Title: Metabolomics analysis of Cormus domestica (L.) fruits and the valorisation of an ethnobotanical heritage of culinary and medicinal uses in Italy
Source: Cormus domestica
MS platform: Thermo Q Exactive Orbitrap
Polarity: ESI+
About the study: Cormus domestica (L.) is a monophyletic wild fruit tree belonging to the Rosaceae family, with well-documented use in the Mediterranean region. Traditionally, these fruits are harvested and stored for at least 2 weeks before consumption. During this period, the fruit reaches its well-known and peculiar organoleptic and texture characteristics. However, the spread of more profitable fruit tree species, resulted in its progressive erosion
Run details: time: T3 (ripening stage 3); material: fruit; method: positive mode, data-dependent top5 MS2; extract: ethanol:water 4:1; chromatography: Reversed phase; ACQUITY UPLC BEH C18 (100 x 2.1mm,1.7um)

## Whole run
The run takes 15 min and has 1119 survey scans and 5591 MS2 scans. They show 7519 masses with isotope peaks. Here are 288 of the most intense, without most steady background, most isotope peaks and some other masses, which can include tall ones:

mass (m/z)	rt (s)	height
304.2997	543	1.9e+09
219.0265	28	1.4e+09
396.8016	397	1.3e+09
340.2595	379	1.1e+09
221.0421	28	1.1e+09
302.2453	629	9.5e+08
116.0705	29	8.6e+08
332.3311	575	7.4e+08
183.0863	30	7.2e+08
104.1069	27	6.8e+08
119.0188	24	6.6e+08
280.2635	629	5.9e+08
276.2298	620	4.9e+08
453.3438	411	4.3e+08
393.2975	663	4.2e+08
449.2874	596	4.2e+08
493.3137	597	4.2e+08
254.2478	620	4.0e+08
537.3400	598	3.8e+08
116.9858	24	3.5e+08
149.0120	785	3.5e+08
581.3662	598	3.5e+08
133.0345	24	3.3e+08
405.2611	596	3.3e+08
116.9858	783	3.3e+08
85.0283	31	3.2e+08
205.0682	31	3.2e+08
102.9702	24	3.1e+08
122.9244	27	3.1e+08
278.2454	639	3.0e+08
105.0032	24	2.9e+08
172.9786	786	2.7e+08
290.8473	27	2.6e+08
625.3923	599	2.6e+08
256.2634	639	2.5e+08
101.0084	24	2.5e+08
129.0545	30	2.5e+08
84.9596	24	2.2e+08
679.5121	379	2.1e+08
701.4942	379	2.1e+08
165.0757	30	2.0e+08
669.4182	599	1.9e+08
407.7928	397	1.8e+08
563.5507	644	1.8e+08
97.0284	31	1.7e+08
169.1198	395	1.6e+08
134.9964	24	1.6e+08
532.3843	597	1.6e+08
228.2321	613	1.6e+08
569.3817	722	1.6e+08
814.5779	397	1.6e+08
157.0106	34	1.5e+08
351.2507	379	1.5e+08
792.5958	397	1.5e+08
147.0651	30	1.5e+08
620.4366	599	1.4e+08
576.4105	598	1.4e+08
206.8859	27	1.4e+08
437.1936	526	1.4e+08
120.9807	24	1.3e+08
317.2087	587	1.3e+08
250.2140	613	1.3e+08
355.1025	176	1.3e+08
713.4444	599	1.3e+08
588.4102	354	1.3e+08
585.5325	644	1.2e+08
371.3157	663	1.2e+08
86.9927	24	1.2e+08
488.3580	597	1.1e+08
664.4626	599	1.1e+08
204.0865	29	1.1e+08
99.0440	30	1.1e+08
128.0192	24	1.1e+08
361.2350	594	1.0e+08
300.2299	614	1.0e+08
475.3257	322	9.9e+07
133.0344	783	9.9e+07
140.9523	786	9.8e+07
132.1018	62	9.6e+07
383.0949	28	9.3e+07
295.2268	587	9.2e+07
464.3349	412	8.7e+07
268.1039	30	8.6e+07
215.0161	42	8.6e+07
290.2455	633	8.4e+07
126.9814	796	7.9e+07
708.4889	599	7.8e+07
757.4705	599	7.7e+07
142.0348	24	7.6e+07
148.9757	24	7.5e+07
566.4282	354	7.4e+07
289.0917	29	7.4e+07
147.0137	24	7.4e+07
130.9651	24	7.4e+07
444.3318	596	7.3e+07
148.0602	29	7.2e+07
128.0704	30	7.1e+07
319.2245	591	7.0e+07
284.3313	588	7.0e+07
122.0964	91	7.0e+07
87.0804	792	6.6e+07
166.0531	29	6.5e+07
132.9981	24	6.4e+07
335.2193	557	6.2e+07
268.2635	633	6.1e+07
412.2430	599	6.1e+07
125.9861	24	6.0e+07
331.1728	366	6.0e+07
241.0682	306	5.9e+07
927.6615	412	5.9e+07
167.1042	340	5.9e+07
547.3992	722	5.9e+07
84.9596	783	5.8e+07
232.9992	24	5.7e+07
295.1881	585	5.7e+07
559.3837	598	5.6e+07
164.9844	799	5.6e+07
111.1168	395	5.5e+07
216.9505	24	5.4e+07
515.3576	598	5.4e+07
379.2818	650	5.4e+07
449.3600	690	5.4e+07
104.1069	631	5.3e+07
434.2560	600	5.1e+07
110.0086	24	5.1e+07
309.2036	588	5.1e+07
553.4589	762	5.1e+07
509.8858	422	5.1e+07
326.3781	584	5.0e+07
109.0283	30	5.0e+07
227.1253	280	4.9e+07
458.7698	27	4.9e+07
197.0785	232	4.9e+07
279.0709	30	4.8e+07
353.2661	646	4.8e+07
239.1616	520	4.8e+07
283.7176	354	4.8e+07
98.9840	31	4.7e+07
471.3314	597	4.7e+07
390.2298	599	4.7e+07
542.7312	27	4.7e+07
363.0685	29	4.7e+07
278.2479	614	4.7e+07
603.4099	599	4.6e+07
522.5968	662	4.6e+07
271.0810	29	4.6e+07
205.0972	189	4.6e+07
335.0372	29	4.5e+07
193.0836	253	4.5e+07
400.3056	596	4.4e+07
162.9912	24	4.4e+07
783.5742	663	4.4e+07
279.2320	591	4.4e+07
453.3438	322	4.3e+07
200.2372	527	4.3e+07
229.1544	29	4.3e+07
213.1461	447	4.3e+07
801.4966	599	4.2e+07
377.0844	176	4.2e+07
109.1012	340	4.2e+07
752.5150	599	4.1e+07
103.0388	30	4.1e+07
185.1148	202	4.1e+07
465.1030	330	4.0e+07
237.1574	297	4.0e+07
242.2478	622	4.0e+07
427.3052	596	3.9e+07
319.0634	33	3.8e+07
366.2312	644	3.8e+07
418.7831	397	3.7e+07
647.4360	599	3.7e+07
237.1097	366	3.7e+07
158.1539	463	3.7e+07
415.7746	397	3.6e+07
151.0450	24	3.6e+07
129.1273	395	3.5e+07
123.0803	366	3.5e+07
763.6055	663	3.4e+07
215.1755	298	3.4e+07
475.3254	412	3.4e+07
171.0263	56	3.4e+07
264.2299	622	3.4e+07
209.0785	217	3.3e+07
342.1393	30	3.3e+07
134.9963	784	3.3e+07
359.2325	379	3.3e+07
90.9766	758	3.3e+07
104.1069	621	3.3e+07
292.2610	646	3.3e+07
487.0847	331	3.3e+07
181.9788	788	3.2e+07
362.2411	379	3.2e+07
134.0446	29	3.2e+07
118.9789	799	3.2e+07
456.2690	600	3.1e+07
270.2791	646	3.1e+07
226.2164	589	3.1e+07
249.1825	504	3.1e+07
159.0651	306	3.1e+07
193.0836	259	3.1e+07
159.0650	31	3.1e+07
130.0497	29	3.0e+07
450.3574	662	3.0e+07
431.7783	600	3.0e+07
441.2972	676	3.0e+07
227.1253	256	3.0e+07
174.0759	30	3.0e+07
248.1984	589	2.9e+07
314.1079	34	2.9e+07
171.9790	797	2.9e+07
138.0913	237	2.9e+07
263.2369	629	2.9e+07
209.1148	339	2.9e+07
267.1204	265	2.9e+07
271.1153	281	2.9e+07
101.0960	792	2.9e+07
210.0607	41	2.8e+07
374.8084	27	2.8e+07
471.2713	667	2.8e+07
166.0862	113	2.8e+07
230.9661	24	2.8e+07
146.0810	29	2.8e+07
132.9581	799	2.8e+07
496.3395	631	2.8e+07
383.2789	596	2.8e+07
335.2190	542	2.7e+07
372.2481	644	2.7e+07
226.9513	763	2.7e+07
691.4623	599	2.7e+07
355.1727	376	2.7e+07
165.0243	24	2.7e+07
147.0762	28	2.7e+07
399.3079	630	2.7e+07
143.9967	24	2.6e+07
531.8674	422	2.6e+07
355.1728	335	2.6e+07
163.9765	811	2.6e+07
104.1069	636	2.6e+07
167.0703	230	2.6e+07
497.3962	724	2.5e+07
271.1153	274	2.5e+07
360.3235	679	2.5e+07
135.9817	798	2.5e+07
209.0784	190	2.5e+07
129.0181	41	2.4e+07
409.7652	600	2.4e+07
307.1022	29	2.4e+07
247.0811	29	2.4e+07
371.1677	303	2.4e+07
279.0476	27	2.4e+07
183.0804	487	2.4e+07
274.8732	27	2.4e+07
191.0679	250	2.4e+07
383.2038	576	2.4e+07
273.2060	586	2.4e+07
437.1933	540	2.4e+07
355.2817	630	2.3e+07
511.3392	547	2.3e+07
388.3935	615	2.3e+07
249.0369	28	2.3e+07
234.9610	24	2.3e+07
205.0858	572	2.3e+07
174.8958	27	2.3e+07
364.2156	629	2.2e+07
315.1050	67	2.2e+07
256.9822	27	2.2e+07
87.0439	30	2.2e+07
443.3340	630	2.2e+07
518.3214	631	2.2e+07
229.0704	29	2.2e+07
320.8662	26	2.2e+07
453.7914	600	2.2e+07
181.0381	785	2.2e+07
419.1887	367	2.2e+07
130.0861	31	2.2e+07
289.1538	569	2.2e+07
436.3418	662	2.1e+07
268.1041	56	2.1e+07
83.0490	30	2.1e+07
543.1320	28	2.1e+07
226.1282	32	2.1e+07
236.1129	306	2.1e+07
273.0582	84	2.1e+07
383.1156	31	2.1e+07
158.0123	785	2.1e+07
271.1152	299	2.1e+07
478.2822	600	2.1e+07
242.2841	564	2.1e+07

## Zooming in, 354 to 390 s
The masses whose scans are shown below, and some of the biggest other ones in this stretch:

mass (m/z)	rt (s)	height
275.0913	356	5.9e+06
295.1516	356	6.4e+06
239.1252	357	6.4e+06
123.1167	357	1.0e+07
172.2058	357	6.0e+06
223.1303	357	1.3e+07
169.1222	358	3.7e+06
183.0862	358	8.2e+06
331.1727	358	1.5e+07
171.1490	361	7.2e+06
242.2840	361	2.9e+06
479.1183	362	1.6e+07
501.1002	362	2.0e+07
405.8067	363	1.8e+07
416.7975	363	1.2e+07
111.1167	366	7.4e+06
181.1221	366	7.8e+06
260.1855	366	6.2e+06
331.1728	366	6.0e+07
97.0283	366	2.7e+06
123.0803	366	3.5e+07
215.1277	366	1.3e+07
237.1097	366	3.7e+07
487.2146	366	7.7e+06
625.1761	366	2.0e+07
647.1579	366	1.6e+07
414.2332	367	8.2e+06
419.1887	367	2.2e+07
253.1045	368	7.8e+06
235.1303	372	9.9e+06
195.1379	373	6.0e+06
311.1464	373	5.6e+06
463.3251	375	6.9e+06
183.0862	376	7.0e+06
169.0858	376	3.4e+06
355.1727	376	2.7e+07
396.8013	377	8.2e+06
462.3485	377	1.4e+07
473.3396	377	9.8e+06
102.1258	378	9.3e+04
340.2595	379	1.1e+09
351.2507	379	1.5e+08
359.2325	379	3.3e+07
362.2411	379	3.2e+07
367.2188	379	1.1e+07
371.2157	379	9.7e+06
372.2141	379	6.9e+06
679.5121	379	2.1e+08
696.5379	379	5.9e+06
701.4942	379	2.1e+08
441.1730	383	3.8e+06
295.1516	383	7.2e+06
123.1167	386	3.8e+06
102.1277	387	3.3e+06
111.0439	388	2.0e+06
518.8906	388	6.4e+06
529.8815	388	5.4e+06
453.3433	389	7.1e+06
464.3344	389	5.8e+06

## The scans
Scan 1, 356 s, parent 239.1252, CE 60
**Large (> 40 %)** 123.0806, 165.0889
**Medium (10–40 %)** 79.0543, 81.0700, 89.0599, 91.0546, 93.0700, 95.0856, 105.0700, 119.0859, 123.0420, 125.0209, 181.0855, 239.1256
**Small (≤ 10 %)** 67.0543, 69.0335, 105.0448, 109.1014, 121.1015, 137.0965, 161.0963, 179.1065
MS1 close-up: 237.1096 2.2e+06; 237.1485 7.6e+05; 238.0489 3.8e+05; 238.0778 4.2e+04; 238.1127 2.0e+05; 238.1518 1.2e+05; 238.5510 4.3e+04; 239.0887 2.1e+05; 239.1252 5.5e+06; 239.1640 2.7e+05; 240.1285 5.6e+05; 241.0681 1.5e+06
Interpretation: Composition C11H20NaO4+; not identified further. Another ion of the same compound would help confirm this. (p = 0.98).
Fragment ions:
  m/z 67.0543 C5H7+
  m/z 69.0335 C4H5O+
  m/z 79.0543 C6H7+
  m/z 81.0700 C6H9+
  m/z 89.0599 C4H9O2+
  m/z 91.0546 C7H7+
  m/z 93.0700 C7H9+
  m/z 95.0856 C7H11+
  m/z 105.0700 C8H9+
  m/z 109.1014 C8H13+
  m/z 119.0859 C9H11+
  m/z 121.1015 C9H13+
  m/z 123.0420 C5H8NaO2+
  m/z 123.0806 C8H11O+
  m/z 125.0209 C4H6NaO3+
  m/z 137.0965 C9H13O+
  m/z 161.0963 C11H13O+
  m/z 165.0889 C8H14NaO2+
  m/z 179.1065 C11H15O2+
  m/z 239.1256 C11H20NaO4+ (precursor)

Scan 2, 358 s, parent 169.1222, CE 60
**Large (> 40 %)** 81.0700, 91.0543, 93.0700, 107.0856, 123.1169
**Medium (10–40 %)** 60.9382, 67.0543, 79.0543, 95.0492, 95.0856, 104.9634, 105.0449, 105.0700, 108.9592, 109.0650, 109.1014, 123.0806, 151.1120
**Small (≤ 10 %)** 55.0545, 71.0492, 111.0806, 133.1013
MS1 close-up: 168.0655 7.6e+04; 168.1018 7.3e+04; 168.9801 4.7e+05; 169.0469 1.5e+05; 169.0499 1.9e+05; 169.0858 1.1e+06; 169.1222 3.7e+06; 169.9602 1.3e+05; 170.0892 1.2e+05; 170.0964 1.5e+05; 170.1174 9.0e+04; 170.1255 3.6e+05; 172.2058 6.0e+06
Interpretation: Ion C10H17O2+, likely [M+H]+ of C10H16O2; structure open. (p = 0.93).
Fragment ions:
  m/z 55.0545 C4H7+
  m/z 67.0543 C5H7+
  m/z 71.0492 C4H7O+
  m/z 79.0543 C6H7+
  m/z 81.0700 C6H9+
  m/z 91.0543 C7H7+
  m/z 93.0700 C7H9+
  m/z 95.0492 C6H7O+
  m/z 95.0856 C7H11+
  m/z 105.0700 C8H9+
  m/z 107.0856 C8H11+
  m/z 109.0650 C7H9O+
  m/z 109.1014 C8H13+
  m/z 111.0806 C7H11O+
  m/z 123.0806 C8H11O+
  m/z 123.1169 C9H15+
  m/z 133.1013 C10H13+
  m/z 151.1120 C10H15O+

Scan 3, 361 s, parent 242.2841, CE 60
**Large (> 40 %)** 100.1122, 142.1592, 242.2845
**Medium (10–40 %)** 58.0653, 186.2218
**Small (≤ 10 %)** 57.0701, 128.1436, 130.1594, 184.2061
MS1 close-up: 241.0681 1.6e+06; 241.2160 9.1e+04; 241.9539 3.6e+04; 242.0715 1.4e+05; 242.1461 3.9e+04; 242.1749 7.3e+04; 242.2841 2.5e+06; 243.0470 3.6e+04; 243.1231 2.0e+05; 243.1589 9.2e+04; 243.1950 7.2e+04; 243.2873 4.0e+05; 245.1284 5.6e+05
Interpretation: Tetrabutylammonium, C16H36N, [M]+, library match (level 2). SMILES CCCC[N+](CCCC)(CCCC)CCCC. Compound class: Organonitrogen compounds.
Fragment ions:
  m/z 58.0653 C3H8N+
  m/z 100.1122 C6H14N+
  m/z 128.1436 C8H18N+
  m/z 130.1594 C8H20N+
  m/z 142.1592 C9H20N+
  m/z 184.2061 C12H26N+
  m/z 186.2218 C12H28N+
  m/z 242.2845 C16H36N+ (precursor)

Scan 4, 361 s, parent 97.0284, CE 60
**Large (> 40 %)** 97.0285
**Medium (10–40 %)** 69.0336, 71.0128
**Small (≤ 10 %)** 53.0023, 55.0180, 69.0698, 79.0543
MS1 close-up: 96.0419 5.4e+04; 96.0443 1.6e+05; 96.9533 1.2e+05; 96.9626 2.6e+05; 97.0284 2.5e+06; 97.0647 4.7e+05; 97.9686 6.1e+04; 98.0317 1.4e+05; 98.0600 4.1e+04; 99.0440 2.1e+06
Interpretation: Composition C5H5O2+; not identified further. (p = 1.00).
Fragment ions:
  m/z 53.0023 C3HO+
  m/z 55.0180 C3H3O+
  m/z 69.0336 C4H5O+
  m/z 71.0128 C3H3O2+
  m/z 97.0285 C5H5O2+ (precursor)

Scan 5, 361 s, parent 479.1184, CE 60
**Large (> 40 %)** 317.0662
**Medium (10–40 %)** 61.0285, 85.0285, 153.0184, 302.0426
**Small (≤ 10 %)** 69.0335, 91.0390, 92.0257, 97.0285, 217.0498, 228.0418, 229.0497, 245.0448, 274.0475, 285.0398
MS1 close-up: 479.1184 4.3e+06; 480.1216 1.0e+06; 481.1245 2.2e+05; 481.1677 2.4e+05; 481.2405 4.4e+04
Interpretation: [M+H]+, C22H22O12, O1C(CO)C(O)C(O)C(O)C1Oc1c(-c2ccc(O)c(OC)c2)oc2cc(O)cc(O)c2c1=O, Isorhamnetin-3-O-glucoside [level 2] A positional isomer or stereoisomer could give the same spectrum. (Flavonoids).
Fragment ions:
  m/z 61.0285 C2H5O2+
  m/z 69.0335 C4H5O+
  m/z 85.0285 C4H5O2+
  m/z 91.0390 C3H7O3+
  m/z 97.0285 C5H5O2+
  m/z 153.0184 C7H5O4+
  m/z 217.0498 C12H9O4+
  m/z 229.0497 C13H9O4+
  m/z 245.0448 C13H9O5+
  m/z 285.0398 C15H9O6+
  m/z 302.0426 C15H10O7+•
  m/z 317.0662 C16H13O7+

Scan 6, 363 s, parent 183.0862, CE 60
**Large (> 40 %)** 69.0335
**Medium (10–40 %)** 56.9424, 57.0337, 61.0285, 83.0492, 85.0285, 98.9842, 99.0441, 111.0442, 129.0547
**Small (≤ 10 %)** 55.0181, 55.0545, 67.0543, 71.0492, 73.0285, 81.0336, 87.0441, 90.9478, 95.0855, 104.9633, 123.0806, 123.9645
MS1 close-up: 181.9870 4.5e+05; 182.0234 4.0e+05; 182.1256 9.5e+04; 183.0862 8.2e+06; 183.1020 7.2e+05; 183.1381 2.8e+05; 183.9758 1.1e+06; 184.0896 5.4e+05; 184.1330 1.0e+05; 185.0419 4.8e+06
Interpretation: Formula C6H14O6, ion [M+H]+. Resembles Mannitol (OCC(O)C(O)C(O)C(O)CO) but not peak for peak; possibly an isomer. Class: Organooxygen compounds.
Fragment ions:
  m/z 55.0181 C3H3O+
  m/z 55.0545 C4H7+
  m/z 57.0337 C3H5O+
  m/z 61.0285 C2H5O2+
  m/z 67.0543 C5H7+
  m/z 69.0335 C4H5O+
  m/z 71.0492 C4H7O+
  m/z 73.0285 C3H5O2+
  m/z 81.0336 C5H5O+
  m/z 83.0492 C5H7O+
  m/z 85.0285 C4H5O2+
  m/z 87.0441 C4H7O2+
  m/z 99.0441 C5H7O2+
  m/z 111.0442 C6H7O2+
  m/z 129.0547 C6H9O3+

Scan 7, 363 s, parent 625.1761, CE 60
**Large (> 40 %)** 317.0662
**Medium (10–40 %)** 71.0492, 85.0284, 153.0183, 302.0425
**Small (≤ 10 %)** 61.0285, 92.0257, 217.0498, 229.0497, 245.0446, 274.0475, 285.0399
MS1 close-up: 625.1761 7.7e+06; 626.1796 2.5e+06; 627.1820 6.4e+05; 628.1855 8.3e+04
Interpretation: Composition C28H33O16+; not identified further. (p = 1.00). Class: Flavonoids.
Fragment ions:
  m/z 61.0285 C2H5O2+
  m/z 71.0492 C4H7O+
  m/z 85.0284 C4H5O2+
  m/z 153.0183 C7H5O4+
  m/z 217.0498 C12H9O4+
  m/z 229.0497 C13H9O4+
  m/z 245.0446 C13H9O5+
  m/z 285.0399 C15H9O6+
  m/z 302.0425 C15H10O7+•
  m/z 317.0662 C16H13O7+

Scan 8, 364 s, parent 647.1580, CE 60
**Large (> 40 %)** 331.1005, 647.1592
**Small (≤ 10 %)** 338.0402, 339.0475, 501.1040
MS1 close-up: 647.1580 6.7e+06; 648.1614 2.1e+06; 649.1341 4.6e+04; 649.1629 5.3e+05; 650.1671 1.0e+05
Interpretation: Likely isorhamnetin-3-O-rutinoside, COc1cc(-c2oc3cc(O)cc(O)c3c(=O)c2OC2OC(COC3OC(C)C(O)C(O)C3O)C(O)C(O)C2O)ccc1O or a close isomer (C28H32O16, [M+Na]+). (p = 0.88). Class: Flavonoids.
Fragment ions:
  m/z 331.1005 C12H20NaO9+
  m/z 339.0475 C16H12NaO7+
  m/z 501.1040 C24H21O12+
  m/z 647.1592 C28H32NaO16+ (precursor)

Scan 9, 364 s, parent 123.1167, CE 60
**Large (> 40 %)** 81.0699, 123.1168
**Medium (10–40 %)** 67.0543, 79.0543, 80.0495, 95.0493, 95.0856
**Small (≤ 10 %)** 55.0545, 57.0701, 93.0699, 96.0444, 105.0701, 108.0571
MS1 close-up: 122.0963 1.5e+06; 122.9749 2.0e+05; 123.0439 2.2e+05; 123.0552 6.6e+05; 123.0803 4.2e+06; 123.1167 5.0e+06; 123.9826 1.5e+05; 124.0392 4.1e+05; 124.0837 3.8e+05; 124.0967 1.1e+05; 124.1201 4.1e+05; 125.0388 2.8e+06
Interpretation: Composition C9H15+; not identified further. (p = 1.00).
Fragment ions:
  m/z 55.0545 C4H7+
  m/z 57.0701 C4H9+
  m/z 67.0543 C5H7+
  m/z 79.0543 C6H7+
  m/z 81.0699 C6H9+
  m/z 93.0699 C7H9+
  m/z 95.0856 C7H11+
  m/z 123.1168 C9H15+ (precursor)

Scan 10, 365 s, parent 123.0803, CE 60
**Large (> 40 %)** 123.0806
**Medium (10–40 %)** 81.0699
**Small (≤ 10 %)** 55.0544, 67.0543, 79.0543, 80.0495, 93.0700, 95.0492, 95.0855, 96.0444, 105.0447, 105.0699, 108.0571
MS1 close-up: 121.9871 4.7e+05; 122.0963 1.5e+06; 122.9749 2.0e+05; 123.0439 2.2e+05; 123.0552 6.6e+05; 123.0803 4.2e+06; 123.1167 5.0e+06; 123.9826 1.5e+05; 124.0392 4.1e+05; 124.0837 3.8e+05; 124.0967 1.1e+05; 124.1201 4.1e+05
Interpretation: Ion C8H11O+, likely [M+H]+ of C8H10O; structure open. (p = 0.95). Class: Phenols.
Chance of each structure for C8H10O [M+H]+:
  3,4-Xylenol, Cc1ccc(O)cc1C: 0.06
  2-Methylbenzyl alcohol, Cc1ccccc1CO: 0.04
  2,4-dimethylphenol, Cc1ccc(O)c(C)c1: 0.04
  4-Ethylphenol, CCc1ccc(O)cc1: 0.04
  2,6-Xylenol, Cc1cccc(C)c1O: 0.04
  other: 0.78
Fragment ions:
  m/z 55.0544 C4H7+
  m/z 67.0543 C5H7+
  m/z 79.0543 C6H7+
  m/z 81.0699 C6H9+
  m/z 93.0700 C7H9+
  m/z 95.0492 C6H7O+
  m/z 95.0855 C7H11+
  m/z 105.0699 C8H9+
  m/z 123.0806 C8H11O+ (precursor)

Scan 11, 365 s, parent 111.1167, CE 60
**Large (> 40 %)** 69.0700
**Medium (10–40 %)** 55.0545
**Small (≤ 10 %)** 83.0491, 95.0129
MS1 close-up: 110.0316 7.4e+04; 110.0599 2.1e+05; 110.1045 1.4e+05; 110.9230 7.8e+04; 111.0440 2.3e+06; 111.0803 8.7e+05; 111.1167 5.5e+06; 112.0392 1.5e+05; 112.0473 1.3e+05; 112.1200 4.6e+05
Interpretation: Composition C8H15+; not identified further. (p = 1.00).
Fragment ions:
  m/z 55.0545 C4H7+
  m/z 69.0700 C5H9+

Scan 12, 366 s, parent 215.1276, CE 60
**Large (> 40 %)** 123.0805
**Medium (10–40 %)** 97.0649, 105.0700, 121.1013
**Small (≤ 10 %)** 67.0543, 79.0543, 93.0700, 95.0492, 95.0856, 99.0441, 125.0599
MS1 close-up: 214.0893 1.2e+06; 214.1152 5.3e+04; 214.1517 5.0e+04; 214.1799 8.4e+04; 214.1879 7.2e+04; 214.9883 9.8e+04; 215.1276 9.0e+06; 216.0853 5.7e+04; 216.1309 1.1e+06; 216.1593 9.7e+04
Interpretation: Ion C11H19O4+, likely [M+H]+ of C11H18O4; structure open. (p = 0.87).
Fragment ions:
  m/z 67.0543 C5H7+
  m/z 79.0543 C6H7+
  m/z 93.0700 C7H9+
  m/z 95.0492 C6H7O+
  m/z 95.0856 C7H11+
  m/z 97.0649 C6H9O+
  m/z 99.0441 C5H7O2+
  m/z 105.0700 C8H9+
  m/z 121.1013 C9H13+
  m/z 123.0805 C8H11O+
  m/z 125.0599 C7H9O2+

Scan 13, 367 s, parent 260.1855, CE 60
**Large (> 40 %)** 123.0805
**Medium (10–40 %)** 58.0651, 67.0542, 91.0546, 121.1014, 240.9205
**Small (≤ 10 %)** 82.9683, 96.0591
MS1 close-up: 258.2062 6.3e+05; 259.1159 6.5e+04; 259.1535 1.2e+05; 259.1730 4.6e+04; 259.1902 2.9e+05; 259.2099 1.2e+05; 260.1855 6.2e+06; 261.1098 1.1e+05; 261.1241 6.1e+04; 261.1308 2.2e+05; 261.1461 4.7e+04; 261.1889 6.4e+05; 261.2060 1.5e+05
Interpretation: Ion formula probably C13H26NO4+. (p = 0.87).
Fragment ions:
  m/z 58.0651 C3H8N+
  m/z 67.0542 C5H7+
  m/z 91.0546 C7H7+
  m/z 121.1014 C9H13+
  m/z 123.0805 C8H11O+

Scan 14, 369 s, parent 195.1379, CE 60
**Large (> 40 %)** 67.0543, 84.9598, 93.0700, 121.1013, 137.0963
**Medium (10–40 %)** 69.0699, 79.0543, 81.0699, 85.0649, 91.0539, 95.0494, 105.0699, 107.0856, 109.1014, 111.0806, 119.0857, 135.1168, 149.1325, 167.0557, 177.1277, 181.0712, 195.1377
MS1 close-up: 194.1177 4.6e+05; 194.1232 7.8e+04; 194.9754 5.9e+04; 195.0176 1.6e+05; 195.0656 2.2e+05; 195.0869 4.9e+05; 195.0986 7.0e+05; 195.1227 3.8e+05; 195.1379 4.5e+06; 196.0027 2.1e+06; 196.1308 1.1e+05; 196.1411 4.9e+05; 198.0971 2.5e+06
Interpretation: Composition C12H19O2+; not identified further. (p = 1.00).
Fragment ions:
  m/z 67.0543 C5H7+
  m/z 69.0699 C5H9+
  m/z 79.0543 C6H7+
  m/z 81.0699 C6H9+
  m/z 85.0649 C5H9O+
  m/z 91.0539 C7H7+
  m/z 93.0700 C7H9+
  m/z 95.0494 C6H7O+
  m/z 105.0699 C8H9+
  m/z 107.0856 C8H11+
  m/z 109.1014 C8H13+
  m/z 111.0806 C7H11O+
  m/z 119.0857 C9H11+
  m/z 121.1013 C9H13+
  m/z 135.1168 C10H15+
  m/z 137.0963 C9H13O+
  m/z 149.1325 C11H17+
  m/z 177.1277 C12H17O+
  m/z 195.1377 C12H19O2+ (precursor)

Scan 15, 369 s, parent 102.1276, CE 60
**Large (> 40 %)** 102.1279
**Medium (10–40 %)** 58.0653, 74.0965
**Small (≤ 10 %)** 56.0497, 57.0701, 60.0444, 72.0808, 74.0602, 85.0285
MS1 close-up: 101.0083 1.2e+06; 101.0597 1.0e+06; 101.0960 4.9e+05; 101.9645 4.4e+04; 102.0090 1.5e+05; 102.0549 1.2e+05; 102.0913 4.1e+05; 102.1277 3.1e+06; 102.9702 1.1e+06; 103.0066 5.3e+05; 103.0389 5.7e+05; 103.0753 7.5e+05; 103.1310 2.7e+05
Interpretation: Composition C6H16N+; not identified further. (p = 1.00). Class: Organonitrogen compounds.
Fragment ions:
  m/z 57.0701 C4H9+
  m/z 58.0653 C3H8N+
  m/z 72.0808 C4H10N+
  m/z 74.0965 C4H12N+
  m/z 102.1279 C6H16N+ (precursor)

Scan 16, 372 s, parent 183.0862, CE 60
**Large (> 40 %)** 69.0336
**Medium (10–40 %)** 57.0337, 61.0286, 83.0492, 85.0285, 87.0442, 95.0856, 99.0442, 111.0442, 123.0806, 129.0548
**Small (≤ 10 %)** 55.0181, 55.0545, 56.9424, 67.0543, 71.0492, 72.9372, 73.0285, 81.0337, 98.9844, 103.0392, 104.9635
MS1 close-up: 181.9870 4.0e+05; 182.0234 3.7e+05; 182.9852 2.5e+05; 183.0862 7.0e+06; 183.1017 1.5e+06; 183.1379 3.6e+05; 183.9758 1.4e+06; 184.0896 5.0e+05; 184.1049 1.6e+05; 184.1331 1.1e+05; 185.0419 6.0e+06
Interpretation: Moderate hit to Mannitol, OC(CO)C(O)C(O)C(O)CO; C6H14O6 as [M+H]+. The formula is firmer than the structure. (Organooxygen compounds).
Fragment ions:
  m/z 55.0181 C3H3O+
  m/z 55.0545 C4H7+
  m/z 57.0337 C3H5O+
  m/z 61.0286 C2H5O2+
  m/z 67.0543 C5H7+
  m/z 69.0336 C4H5O+
  m/z 71.0492 C4H7O+
  m/z 73.0285 C3H5O2+
  m/z 81.0337 C5H5O+
  m/z 83.0492 C5H7O+
  m/z 85.0285 C4H5O2+
  m/z 87.0442 C4H7O2+
  m/z 99.0442 C5H7O2+
  m/z 103.0392 C4H7O3+
  m/z 111.0442 C6H7O2+
  m/z 129.0548 C6H9O3+

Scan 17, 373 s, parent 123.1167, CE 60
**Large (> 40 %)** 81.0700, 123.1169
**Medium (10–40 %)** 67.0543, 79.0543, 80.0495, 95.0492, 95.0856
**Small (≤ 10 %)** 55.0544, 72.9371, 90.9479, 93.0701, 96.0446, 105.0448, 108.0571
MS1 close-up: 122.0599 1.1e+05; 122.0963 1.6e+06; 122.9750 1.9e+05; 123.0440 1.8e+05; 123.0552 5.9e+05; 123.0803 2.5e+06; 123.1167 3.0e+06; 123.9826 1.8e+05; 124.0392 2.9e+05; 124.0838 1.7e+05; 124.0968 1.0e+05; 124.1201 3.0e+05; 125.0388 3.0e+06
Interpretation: Composition C9H15+; not identified further. (p = 1.00).
Fragment ions:
  m/z 55.0544 C4H7+
  m/z 67.0543 C5H7+
  m/z 79.0543 C6H7+
  m/z 81.0700 C6H9+
  m/z 93.0701 C7H9+
  m/z 95.0856 C7H11+
  m/z 123.1169 C9H15+ (precursor)

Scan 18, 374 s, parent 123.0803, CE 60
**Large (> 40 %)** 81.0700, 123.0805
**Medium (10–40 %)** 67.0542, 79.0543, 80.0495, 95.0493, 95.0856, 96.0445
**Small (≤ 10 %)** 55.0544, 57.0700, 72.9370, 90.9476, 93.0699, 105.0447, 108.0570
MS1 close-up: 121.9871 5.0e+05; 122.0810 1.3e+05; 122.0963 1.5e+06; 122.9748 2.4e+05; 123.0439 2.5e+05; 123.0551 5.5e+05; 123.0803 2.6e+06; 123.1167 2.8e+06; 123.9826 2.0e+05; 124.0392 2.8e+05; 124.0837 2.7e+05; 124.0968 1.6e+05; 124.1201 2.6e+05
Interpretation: Ion C8H11O+, likely [M+H]+ of C8H10O; structure open. (p = 0.94). Class: Phenols.
Chance of each structure for C8H10O [M+H]+:
  3,4-Xylenol, Cc1ccc(O)cc1C: 0.06
  2-Methylbenzyl alcohol, Cc1ccccc1CO: 0.04
  2,4-dimethylphenol, Cc1ccc(O)c(C)c1: 0.04
  4-Ethylphenol, CCc1ccc(O)cc1: 0.04
  2,6-Xylenol, Cc1cccc(C)c1O: 0.04
  other: 0.78
Fragment ions:
  m/z 55.0544 C4H7+
  m/z 57.0700 C4H9+
  m/z 67.0542 C5H7+
  m/z 79.0543 C6H7+
  m/z 81.0700 C6H9+
  m/z 93.0699 C7H9+
  m/z 95.0493 C6H7O+
  m/z 95.0856 C7H11+
  m/z 123.0805 C8H11O+ (precursor)

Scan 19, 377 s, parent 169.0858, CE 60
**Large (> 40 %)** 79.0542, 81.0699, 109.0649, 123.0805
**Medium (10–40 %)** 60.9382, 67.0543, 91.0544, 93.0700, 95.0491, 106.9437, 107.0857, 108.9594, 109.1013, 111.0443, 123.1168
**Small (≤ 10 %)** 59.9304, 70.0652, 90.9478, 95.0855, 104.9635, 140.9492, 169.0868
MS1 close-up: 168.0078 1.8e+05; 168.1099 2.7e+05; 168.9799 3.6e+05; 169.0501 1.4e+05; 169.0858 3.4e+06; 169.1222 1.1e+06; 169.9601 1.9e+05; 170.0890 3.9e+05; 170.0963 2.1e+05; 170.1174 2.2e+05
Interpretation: Ion C9H13O3+, likely [M+H]+ of C9H12O3; structure open. (p = 0.82).
Fragment ions:
  m/z 67.0543 C5H7+
  m/z 79.0542 C6H7+
  m/z 81.0699 C6H9+
  m/z 91.0544 C7H7+
  m/z 93.0700 C7H9+
  m/z 95.0491 C6H7O+
  m/z 95.0855 C7H11+
  m/z 107.0857 C8H11+
  m/z 109.0649 C7H9O+
  m/z 111.0443 C6H7O2+
  m/z 123.0805 C8H11O+
  m/z 169.0868 C9H13O3+ (precursor)

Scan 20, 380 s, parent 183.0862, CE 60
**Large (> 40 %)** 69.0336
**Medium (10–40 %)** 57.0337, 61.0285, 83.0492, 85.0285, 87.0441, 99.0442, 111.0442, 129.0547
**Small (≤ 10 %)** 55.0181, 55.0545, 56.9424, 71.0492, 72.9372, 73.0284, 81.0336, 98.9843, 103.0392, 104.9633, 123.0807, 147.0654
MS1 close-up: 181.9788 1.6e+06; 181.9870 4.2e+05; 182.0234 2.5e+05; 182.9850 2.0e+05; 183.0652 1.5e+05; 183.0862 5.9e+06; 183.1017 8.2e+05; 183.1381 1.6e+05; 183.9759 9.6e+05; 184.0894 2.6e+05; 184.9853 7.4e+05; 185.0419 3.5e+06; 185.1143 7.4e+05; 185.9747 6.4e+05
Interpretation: Tentative: Mannitol (C6H14O6, [M+H]+), OCC(O)C(O)C(O)C(O)CO, or a close isomer. Compound class: Organooxygen compounds.
Fragment ions:
  m/z 55.0181 C3H3O+
  m/z 55.0545 C4H7+
  m/z 57.0337 C3H5O+
  m/z 61.0285 C2H5O2+
  m/z 69.0336 C4H5O+
  m/z 71.0492 C4H7O+
  m/z 73.0284 C3H5O2+
  m/z 81.0336 C5H5O+
  m/z 83.0492 C5H7O+
  m/z 85.0285 C4H5O2+
  m/z 87.0441 C4H7O2+
  m/z 99.0442 C5H7O2+
  m/z 103.0392 C4H7O3+
  m/z 111.0442 C6H7O2+
  m/z 129.0547 C6H9O3+
  m/z 147.0654 C6H11O4+

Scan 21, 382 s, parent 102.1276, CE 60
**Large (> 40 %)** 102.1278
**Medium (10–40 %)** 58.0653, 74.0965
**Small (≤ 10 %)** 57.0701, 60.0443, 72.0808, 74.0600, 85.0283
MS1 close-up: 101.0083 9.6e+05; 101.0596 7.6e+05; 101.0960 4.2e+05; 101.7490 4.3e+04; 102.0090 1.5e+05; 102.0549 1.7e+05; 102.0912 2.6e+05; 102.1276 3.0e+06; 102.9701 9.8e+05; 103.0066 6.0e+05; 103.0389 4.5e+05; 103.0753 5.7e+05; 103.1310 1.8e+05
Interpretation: Composition C6H16N+; not identified further. (p = 1.00). Class: Organonitrogen compounds.
Fragment ions:
  m/z 57.0701 C4H9+
  m/z 58.0653 C3H8N+
  m/z 72.0808 C4H10N+
  m/z 74.0965 C4H12N+
  m/z 102.1278 C6H16N+ (precursor)

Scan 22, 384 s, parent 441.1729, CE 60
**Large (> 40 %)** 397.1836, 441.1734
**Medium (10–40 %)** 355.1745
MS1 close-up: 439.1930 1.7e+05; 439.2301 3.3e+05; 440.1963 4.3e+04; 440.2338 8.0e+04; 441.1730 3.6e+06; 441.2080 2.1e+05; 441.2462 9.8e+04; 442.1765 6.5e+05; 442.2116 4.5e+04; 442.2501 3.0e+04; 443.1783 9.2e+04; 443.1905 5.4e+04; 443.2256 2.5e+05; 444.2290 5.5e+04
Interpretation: Ion C19H30NaO10+, likely [M+Na]+ of C19H30O10; structure open. (p = 0.97).
Fragment ions:
  m/z 355.1745 C18H27O7+
  m/z 397.1836 C18H30NaO8+
  m/z 441.1734 C19H30NaO10+ (precursor)

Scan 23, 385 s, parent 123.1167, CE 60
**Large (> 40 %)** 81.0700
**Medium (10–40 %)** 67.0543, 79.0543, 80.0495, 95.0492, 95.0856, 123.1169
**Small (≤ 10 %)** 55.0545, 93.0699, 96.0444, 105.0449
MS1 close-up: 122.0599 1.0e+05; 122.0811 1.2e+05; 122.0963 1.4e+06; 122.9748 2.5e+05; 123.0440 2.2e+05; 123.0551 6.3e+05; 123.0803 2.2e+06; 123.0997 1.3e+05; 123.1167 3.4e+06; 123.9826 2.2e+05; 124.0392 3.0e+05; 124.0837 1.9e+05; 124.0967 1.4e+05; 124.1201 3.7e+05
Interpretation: Composition C9H15+; not identified further. (p = 1.00).
Fragment ions:
  m/z 55.0545 C4H7+
  m/z 67.0543 C5H7+
  m/z 79.0543 C6H7+
  m/z 81.0700 C6H9+
  m/z 93.0699 C7H9+
  m/z 95.0856 C7H11+
  m/z 123.1169 C9H15+ (precursor)

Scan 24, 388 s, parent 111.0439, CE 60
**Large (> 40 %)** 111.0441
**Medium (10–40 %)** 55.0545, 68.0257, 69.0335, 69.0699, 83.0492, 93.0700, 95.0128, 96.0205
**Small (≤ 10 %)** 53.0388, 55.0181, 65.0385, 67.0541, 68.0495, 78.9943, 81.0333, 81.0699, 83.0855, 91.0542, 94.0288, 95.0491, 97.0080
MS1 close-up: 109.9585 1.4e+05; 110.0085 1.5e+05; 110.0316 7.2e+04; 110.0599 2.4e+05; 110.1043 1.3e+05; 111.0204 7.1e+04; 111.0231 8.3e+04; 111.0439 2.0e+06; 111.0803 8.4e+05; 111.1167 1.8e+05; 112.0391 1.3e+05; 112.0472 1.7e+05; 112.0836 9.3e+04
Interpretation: Composition C6H7O2+; not identified further. (p = 1.00).
Fragment ions:
  m/z 53.0388 C4H5+
  m/z 55.0181 C3H3O+
  m/z 55.0545 C4H7+
  m/z 65.0385 C5H5+
  m/z 67.0541 C5H7+
  m/z 69.0335 C4H5O+
  m/z 81.0333 C5H5O+
  m/z 83.0492 C5H7O+
  m/z 95.0128 C5H3O2+
  m/z 96.0205 C5H4O2+•
  m/z 111.0441 C6H7O2+ (precursor)

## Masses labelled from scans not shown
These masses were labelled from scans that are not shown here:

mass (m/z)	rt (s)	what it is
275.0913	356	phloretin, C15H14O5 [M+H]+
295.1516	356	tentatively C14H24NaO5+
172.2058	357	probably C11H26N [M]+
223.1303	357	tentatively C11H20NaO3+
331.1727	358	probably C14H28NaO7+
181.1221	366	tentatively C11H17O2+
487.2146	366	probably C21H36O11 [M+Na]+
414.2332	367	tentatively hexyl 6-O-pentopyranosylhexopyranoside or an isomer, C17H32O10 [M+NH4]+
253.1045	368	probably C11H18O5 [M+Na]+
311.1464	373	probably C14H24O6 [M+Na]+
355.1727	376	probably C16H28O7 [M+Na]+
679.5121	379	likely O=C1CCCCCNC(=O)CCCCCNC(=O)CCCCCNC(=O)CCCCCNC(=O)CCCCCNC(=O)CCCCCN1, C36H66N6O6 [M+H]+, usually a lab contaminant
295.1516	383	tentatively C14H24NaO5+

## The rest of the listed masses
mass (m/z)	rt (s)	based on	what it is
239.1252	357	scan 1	probably C11H20NaO4+
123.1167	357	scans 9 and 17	C9H15+
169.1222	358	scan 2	probably C10H16O2 [M+H]+
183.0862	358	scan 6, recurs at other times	tentatively Mannitol or an isomer, C6H14O6 [M+H]+ (perhaps background, or a peak's tail)
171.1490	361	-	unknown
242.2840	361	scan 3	putatively Tetrabutylammonium, C16H36N [M]+, usually a lab contaminant
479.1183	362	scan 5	putatively Isorhamnetin-3-O-glucoside or an isomer, C22H22O12 [M+H]+
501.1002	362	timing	probably [M+Na]+ of the molecule that gives 479.1183 (putatively Isorhamnetin-3-O-glucoside or an isomer)
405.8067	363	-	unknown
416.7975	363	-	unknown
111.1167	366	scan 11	C8H15+
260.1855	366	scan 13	tentatively C13H26NO4+
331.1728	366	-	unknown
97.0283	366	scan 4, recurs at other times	C5H5O2+ (perhaps background, or a peak's tail)
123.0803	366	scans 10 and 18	probably C8H10O [M+H]+
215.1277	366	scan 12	probably C11H18O4 [M+H]+
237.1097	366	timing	probably [M+Na]+ of the molecule that gives 215.1277 (C11H18O4)
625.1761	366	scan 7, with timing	probably [M+H]+ of the molecule that gives 647.1579 (likely isorhamnetin-3-O-rutinoside or an isomer)
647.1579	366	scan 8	likely isorhamnetin-3-O-rutinoside or an isomer, C28H32O16 [M+Na]+
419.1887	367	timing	probably [M+Na]+ of the molecule that gives 414.2332 (tentatively hexyl 6-O-pentopyranosylhexopyranoside or an isomer)
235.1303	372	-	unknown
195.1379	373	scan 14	C12H19O2+
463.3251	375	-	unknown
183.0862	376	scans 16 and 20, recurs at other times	tentatively Mannitol or an isomer, C6H14O6 [M+H]+ (perhaps background, or a peak's tail)
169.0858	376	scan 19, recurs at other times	probably C9H12O3 [M+H]+ (perhaps background, or a peak's tail)
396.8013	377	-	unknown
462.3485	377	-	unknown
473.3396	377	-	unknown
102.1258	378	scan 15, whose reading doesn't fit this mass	unknown
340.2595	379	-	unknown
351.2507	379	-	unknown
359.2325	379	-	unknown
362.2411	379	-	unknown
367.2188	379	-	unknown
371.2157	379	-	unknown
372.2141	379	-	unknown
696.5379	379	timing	probably [M+NH4]+ of the molecule that gives 679.5121 (C36H66N6O6), usually a lab contaminant
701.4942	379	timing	probably [M+Na]+ of the molecule that gives 679.5121 (C36H66N6O6), usually a lab contaminant
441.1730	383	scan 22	probably C19H30O10 [M+Na]+
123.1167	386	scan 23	C9H15+
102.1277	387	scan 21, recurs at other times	C6H16N+ (perhaps background, or a peak's tail)
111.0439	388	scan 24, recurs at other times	C6H7O2+ (perhaps background, or a peak's tail)
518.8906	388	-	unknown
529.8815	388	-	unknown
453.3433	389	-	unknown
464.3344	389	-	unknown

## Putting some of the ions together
- At 362 s, 2 masses probably come from one molecule, putatively Isorhamnetin-3-O-glucoside or an isomer (C22H22O12): 479.1183 [M+H]+ and 501.1002 [M+Na]+.
- At 366 s, 2 masses probably come from one molecule, likely isorhamnetin-3-O-rutinoside or an isomer (C28H32O16): 647.1579 [M+Na]+ and 625.1761 [M+H]+.
- At 366 s, 2 masses probably come from one molecule, C11H18O4: 215.1277 [M+H]+ and 237.1097 [M+Na]+.
- At 367 s, 2 masses probably come from one molecule, tentatively hexyl 6-O-pentopyranosylhexopyranoside or an isomer (C17H32O10): 414.2332 [M+NH4]+ and 419.1887 [M+Na]+.
- At 379 s, 3 masses probably come from one molecule, likely O=C1CCCCCNC(=O)CCCCCNC(=O)CCCCCNC(=O)CCCCCNC(=O)CCCCCNC(=O)CCCCCN1 (C36H66N6O6), usually a lab contaminant: 679.5121 [M+H]+, 701.4942 [M+Na]+ and 696.5379 [M+NH4]+.